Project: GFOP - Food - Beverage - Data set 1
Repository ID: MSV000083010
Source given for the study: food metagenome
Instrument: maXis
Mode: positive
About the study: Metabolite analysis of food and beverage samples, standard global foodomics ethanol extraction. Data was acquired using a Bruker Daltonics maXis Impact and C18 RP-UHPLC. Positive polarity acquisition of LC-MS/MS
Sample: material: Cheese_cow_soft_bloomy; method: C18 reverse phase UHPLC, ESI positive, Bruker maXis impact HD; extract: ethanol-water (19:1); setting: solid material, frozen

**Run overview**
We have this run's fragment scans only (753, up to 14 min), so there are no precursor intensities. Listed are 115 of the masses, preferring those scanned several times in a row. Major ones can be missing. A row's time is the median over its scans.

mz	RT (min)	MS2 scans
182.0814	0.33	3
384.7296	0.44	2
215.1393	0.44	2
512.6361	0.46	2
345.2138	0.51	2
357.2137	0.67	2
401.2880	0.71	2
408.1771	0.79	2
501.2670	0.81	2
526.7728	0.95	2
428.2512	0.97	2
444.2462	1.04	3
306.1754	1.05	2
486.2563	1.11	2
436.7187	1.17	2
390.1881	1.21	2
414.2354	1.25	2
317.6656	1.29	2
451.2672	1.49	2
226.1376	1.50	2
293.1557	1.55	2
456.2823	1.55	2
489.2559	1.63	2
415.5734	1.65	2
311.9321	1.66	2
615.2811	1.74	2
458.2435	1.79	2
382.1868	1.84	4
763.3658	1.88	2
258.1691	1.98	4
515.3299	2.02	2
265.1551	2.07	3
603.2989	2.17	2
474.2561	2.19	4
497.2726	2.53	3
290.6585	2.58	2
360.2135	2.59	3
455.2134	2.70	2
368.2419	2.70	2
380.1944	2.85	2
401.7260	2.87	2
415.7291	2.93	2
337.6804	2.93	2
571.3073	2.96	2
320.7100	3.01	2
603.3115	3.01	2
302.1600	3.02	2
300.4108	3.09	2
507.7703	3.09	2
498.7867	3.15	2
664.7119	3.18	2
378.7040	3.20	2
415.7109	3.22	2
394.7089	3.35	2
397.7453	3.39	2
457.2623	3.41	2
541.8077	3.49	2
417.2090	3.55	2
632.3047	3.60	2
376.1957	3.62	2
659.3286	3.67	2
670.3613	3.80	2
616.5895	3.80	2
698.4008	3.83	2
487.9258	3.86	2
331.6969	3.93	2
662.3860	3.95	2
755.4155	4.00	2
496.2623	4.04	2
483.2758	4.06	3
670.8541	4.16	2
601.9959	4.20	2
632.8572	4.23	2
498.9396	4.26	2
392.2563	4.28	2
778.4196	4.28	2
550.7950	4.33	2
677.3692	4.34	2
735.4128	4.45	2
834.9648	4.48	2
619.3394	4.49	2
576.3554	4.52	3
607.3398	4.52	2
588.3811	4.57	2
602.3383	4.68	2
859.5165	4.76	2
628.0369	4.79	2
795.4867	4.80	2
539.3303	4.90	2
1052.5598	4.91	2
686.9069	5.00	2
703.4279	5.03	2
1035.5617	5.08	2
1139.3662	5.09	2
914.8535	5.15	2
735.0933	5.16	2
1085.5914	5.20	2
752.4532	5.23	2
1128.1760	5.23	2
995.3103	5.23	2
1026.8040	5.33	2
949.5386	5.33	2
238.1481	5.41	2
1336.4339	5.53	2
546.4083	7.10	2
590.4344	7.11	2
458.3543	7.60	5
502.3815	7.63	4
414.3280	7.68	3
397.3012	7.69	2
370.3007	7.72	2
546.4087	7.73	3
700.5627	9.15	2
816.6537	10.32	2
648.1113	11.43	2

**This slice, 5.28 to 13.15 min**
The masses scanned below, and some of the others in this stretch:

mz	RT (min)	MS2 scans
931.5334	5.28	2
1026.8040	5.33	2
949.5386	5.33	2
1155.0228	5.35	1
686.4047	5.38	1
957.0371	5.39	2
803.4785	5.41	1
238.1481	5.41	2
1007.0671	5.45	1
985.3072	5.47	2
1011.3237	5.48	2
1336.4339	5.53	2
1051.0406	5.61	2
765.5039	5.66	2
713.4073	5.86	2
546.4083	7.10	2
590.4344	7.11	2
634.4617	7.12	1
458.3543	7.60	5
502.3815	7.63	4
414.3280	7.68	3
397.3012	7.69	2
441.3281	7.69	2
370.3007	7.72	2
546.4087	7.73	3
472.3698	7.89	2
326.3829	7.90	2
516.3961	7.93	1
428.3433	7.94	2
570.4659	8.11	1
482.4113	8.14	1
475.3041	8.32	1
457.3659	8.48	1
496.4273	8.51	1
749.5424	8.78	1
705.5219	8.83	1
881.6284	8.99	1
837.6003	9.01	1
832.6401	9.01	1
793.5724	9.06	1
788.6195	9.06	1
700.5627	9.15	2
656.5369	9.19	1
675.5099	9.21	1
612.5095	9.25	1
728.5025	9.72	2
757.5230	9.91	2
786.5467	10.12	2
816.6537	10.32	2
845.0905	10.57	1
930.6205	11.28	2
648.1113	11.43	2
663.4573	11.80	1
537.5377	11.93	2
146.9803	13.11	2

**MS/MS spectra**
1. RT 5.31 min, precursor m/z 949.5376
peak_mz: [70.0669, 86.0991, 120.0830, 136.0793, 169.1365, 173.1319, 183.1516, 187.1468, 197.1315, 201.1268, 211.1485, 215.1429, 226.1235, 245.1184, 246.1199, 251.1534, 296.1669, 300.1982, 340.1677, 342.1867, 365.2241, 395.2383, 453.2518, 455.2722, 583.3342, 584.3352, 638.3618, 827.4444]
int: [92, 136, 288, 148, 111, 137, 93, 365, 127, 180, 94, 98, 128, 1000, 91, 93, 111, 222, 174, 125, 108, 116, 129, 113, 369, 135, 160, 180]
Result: By mass alone: 173.1319 C13H17+. Formula: undetermined. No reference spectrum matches.

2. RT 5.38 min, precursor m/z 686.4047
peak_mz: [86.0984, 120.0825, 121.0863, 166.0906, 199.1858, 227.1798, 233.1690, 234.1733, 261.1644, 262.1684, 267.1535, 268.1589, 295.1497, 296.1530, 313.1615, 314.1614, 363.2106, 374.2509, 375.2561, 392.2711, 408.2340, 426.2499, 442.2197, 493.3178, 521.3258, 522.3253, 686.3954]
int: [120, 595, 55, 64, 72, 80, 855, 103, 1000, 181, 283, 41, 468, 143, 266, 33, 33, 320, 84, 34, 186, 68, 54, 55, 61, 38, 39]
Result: Ion formula probably C38H52N7O5+.
Ranked candidates: CCC(C)C(N)C(=O)NC(Cc1ccccc1)C(=O)NC(Cc1ccccc1)C(=O)NC(Cc1ccccc1)C(=O)N1CCCC1C(N)=O as [M+NH4]+ 19%; CC(C)C(NC(=O)C(Cc1ccccc1)NC(=O)C(N)Cc1ccccc1)C(=O)NC(Cc1ccccc1)C(=O)NC(CCCCN)C(N)=O as [M+H]+ 3%; something else 78%
Peak assignments: m/z 686.3954 precursor; m/z 493.3178 C29H41N4O3+ (C9H11N3O2 lost); m/z 442.2197 C21H28N7O4+; m/z 426.2499 C23H32N5O3+; m/z 374.2509 C15H32N7O4+; m/z 313.1615 C12H21N6O4+; m/z 295.1497 C23H19+; m/z 261.1644 C20H21+; m/z 227.1798 C17H23+

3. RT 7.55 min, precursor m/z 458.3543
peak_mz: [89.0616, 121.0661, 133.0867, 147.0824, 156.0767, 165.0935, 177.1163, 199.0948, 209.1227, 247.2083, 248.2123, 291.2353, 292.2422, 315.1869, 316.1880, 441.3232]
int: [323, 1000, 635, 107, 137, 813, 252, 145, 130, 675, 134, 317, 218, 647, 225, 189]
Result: By mass alone: 156.0767 C6H10N3O2+, 133.0867 C6H13O3+. Possible markers: 133.0867 (polyethylene glycol unit). Formula: undetermined. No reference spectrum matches.

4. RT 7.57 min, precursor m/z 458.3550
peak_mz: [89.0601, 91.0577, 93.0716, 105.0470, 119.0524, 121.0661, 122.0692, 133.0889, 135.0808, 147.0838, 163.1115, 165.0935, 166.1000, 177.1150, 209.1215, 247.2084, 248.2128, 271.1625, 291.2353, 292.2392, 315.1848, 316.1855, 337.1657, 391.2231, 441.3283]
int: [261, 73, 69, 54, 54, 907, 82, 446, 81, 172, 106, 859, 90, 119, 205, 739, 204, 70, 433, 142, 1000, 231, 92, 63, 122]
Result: Neutral losses: NH3 to 441.3283. By mass alone: 135.0808 C9H11O+, 89.0601 C4H9O2+. Possible markers: 89.0601 (polyethylene glycol unit). Formula: undetermined. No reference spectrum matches.

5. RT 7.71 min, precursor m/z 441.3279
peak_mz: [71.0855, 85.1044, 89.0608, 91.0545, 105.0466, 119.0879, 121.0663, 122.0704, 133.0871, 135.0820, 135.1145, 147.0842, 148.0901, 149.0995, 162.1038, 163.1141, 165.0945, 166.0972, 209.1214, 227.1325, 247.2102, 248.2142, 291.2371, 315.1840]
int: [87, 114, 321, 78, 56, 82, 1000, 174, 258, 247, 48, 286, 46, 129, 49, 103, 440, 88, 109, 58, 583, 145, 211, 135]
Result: By mass alone: 91.0545 C7H7+, 71.0855 C5H11+. Formula: undetermined. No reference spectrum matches.

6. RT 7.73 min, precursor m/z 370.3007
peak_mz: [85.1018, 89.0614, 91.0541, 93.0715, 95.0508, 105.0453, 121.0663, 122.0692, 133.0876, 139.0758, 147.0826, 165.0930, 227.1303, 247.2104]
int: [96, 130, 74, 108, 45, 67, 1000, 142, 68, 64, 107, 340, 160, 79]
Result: By mass alone: 105.0453 C6H5N2+, 91.0541 C7H7+, 85.1018 C6H13+. Formula: undetermined. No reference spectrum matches.

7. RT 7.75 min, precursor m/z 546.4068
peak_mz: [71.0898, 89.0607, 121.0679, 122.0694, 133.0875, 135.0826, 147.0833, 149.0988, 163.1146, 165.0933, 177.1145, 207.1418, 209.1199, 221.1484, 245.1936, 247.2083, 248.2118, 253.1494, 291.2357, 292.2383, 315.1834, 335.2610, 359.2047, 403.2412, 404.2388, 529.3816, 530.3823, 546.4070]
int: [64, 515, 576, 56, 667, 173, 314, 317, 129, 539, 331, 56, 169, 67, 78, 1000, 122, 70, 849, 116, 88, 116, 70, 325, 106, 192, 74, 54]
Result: Neutral losses: NH3 to 529.3816. Formula: undetermined. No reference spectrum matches.

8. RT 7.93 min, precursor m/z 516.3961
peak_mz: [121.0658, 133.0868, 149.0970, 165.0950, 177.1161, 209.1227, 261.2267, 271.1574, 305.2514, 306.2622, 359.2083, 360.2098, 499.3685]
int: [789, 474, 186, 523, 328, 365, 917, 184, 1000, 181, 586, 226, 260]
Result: Neutral losses: NH3 to 499.3685. By mass alone: 149.0970 C10H13O+, 133.0868 C6H13O3+. Possible markers: 133.0868 (polyethylene glycol unit). Formula: undetermined. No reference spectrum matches.

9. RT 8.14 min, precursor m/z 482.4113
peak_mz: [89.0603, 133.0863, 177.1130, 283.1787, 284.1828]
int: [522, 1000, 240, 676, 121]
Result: By mass alone: 133.0863 C6H13O3+, 89.0603 C4H9O2+. Possible markers: 133.0863 (polyethylene glycol unit), 89.0603 (polyethylene glycol unit). Formula: undetermined. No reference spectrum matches.

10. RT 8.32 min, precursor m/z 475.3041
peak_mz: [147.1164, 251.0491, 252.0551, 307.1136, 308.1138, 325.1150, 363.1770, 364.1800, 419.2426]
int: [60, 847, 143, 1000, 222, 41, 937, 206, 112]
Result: Ion formula probably C26H44NaO6+. Another ion of the same compound would help confirm this.

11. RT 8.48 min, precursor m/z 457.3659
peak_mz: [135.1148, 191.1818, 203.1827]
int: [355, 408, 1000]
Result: Ion formula probably C30H49O3+. This scan alone may not settle the call.

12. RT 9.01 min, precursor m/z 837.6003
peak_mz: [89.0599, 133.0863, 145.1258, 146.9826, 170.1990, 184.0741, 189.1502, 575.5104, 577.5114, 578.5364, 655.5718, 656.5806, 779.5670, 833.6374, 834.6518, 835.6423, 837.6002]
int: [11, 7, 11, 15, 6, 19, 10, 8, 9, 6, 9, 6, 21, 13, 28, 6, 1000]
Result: By mass alone: 133.0863 C6H13O3+, 89.0599 C4H9O2+. Possible markers: 133.0863 (polyethylene glycol unit), 89.0599 (polyethylene glycol unit). Formula: undetermined. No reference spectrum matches.

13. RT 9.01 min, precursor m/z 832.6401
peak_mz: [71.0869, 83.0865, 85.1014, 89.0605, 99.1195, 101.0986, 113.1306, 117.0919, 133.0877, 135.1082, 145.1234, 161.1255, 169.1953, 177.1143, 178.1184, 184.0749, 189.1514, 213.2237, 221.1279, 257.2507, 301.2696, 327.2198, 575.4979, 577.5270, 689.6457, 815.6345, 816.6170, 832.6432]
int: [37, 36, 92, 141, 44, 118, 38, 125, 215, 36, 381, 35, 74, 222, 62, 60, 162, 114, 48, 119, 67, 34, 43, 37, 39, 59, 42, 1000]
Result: By mass alone: 169.1953 C12H25+, 117.0919 C6H13O2+, 89.0605 C4H9O2+, 85.1014 C6H13+. Possible markers: 89.0605 (polyethylene glycol unit). Formula: undetermined. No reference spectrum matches.

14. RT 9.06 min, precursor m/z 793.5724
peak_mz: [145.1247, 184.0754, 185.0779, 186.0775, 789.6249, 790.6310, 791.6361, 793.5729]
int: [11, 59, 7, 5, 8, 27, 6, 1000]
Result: Ion formula probably C41H82N2O10P+. Another ion of the same compound would help confirm this.

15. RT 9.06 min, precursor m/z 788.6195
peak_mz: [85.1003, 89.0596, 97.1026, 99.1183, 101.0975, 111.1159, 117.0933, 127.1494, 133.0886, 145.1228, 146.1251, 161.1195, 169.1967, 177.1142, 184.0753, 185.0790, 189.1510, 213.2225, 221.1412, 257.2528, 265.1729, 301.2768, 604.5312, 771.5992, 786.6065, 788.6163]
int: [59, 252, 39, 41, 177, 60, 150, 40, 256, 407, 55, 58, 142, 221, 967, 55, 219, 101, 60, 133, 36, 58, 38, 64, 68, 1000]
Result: Ion C44H87NO8P+, likely [M+H]+ of C44H86NO8P; structure open. Class: Glycerophospholipids.
Peak assignments: m/z 788.6163 precursor; m/z 213.2225 C14H29O+; m/z 189.1510 C13H19N+•; m/z 184.0753 C12H10NO+; m/z 145.1228 C8H17O2+; m/z 85.1003 C6H13+

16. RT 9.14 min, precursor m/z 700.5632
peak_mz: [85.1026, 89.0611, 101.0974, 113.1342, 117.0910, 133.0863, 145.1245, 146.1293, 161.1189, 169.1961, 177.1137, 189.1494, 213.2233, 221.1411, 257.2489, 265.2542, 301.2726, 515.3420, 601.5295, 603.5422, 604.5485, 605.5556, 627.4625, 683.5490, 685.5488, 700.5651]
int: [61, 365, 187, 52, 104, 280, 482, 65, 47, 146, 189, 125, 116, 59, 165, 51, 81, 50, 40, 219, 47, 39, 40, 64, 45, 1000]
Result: By mass alone: 169.1961 C12H25+, 133.0863 C6H13O3+. Possible markers: 133.0863 (polyethylene glycol unit). Formula: undetermined. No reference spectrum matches.

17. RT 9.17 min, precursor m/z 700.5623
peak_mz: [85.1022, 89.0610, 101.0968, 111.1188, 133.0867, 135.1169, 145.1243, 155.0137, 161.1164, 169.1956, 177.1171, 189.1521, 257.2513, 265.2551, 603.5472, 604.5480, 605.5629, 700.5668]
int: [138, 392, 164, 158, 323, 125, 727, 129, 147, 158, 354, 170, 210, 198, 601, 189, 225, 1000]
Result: By mass alone: 169.1956 C12H25+, 135.1169 C10H15+, 133.0867 C6H13O3+, 101.0968 C6H13O+. Possible markers: 133.0867 (polyethylene glycol unit). Formula: undetermined. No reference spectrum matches.

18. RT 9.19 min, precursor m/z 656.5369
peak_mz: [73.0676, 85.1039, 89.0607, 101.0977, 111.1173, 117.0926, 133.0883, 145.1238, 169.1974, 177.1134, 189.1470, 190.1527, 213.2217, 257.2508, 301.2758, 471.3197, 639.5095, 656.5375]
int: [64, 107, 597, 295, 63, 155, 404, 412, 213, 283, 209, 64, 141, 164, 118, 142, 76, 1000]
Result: Neutral losses: NH3 to 639.5095. By mass alone: 111.1173 C8H15+. Formula: undetermined. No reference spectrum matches.

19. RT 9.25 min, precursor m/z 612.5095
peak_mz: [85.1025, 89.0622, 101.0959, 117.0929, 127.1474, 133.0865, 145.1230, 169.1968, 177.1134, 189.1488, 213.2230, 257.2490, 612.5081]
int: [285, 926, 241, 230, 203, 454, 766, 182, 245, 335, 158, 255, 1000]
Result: By mass alone: 145.1230 C8H17O2+, 133.0865 C6H13O3+. Possible markers: 133.0865 (polyethylene glycol unit). Formula: undetermined. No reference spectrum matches.

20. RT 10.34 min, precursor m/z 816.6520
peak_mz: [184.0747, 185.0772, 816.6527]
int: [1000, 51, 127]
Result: phosphatidylcholine; PC 38:1; C46H90NO8P; [M+H]+.

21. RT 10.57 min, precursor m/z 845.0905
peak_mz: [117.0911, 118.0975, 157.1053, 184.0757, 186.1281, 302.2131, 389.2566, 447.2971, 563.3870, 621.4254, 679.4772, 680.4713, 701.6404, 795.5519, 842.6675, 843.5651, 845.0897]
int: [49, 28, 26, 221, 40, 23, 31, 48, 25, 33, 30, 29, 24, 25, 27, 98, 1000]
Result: By mass alone: 118.0975 C4H12N3O+, 117.0911 C6H13O2+. Formula: undetermined. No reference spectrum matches.

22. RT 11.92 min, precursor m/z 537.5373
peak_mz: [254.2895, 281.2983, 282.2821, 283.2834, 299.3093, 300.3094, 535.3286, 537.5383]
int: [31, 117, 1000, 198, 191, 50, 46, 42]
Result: Ion formula probably C34H69N2O2+. This scan alone may not settle the call. Some main peaks are unassigned, so the spectrum may be mixed.

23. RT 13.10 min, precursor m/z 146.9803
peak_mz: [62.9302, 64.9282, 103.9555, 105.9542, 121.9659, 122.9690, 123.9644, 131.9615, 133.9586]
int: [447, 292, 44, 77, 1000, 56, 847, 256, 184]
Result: Reads as inorganic or metal-containing ion.

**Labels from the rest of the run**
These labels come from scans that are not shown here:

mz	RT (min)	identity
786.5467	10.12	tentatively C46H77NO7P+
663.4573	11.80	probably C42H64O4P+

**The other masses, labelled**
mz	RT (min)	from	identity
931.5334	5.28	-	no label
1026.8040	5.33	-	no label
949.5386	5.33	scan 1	no label
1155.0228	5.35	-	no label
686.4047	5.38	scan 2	tentatively C38H52N7O5+
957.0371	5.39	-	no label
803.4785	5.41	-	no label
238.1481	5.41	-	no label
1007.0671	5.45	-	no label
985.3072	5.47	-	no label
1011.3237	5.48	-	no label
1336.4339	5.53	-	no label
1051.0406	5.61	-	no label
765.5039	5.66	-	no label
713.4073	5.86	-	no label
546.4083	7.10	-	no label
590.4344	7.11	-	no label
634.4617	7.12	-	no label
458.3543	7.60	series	likely a PEG-type polymer or detergent, in a series with steps of C2H4O
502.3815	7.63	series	likely a PEG-type polymer or detergent, in a series with steps of C2H4O
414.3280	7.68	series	likely a PEG-type polymer or detergent, in a series with steps of C2H4O
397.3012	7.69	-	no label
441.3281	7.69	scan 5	no label
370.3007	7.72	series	likely a PEG-type polymer or detergent, in a series with steps of C2H4O
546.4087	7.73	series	likely a PEG-type polymer or detergent, in a series with steps of C2H4O
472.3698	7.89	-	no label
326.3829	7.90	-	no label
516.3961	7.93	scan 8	no label
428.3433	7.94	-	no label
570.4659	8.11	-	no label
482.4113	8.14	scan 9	no label
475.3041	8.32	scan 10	tentatively C26H44NaO6+
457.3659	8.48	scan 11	tentatively C30H49O3+
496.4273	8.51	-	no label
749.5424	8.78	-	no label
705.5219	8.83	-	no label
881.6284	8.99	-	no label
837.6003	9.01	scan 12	no label
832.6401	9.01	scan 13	no label
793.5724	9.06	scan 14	tentatively C41H82N2O10P+
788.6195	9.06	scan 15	probably C44H86NO8P [M+H]+
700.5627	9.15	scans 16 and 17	no label
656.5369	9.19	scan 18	no label
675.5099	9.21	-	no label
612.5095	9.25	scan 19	no label
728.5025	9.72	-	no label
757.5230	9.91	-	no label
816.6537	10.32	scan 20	PC 38:1, C46H90NO8P [M+H]+
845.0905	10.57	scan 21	no label
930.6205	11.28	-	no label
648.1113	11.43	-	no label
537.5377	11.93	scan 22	tentatively C34H69N2O2+ (the spectrum may be mixed)
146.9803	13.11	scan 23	probably an inorganic or metal-containing ion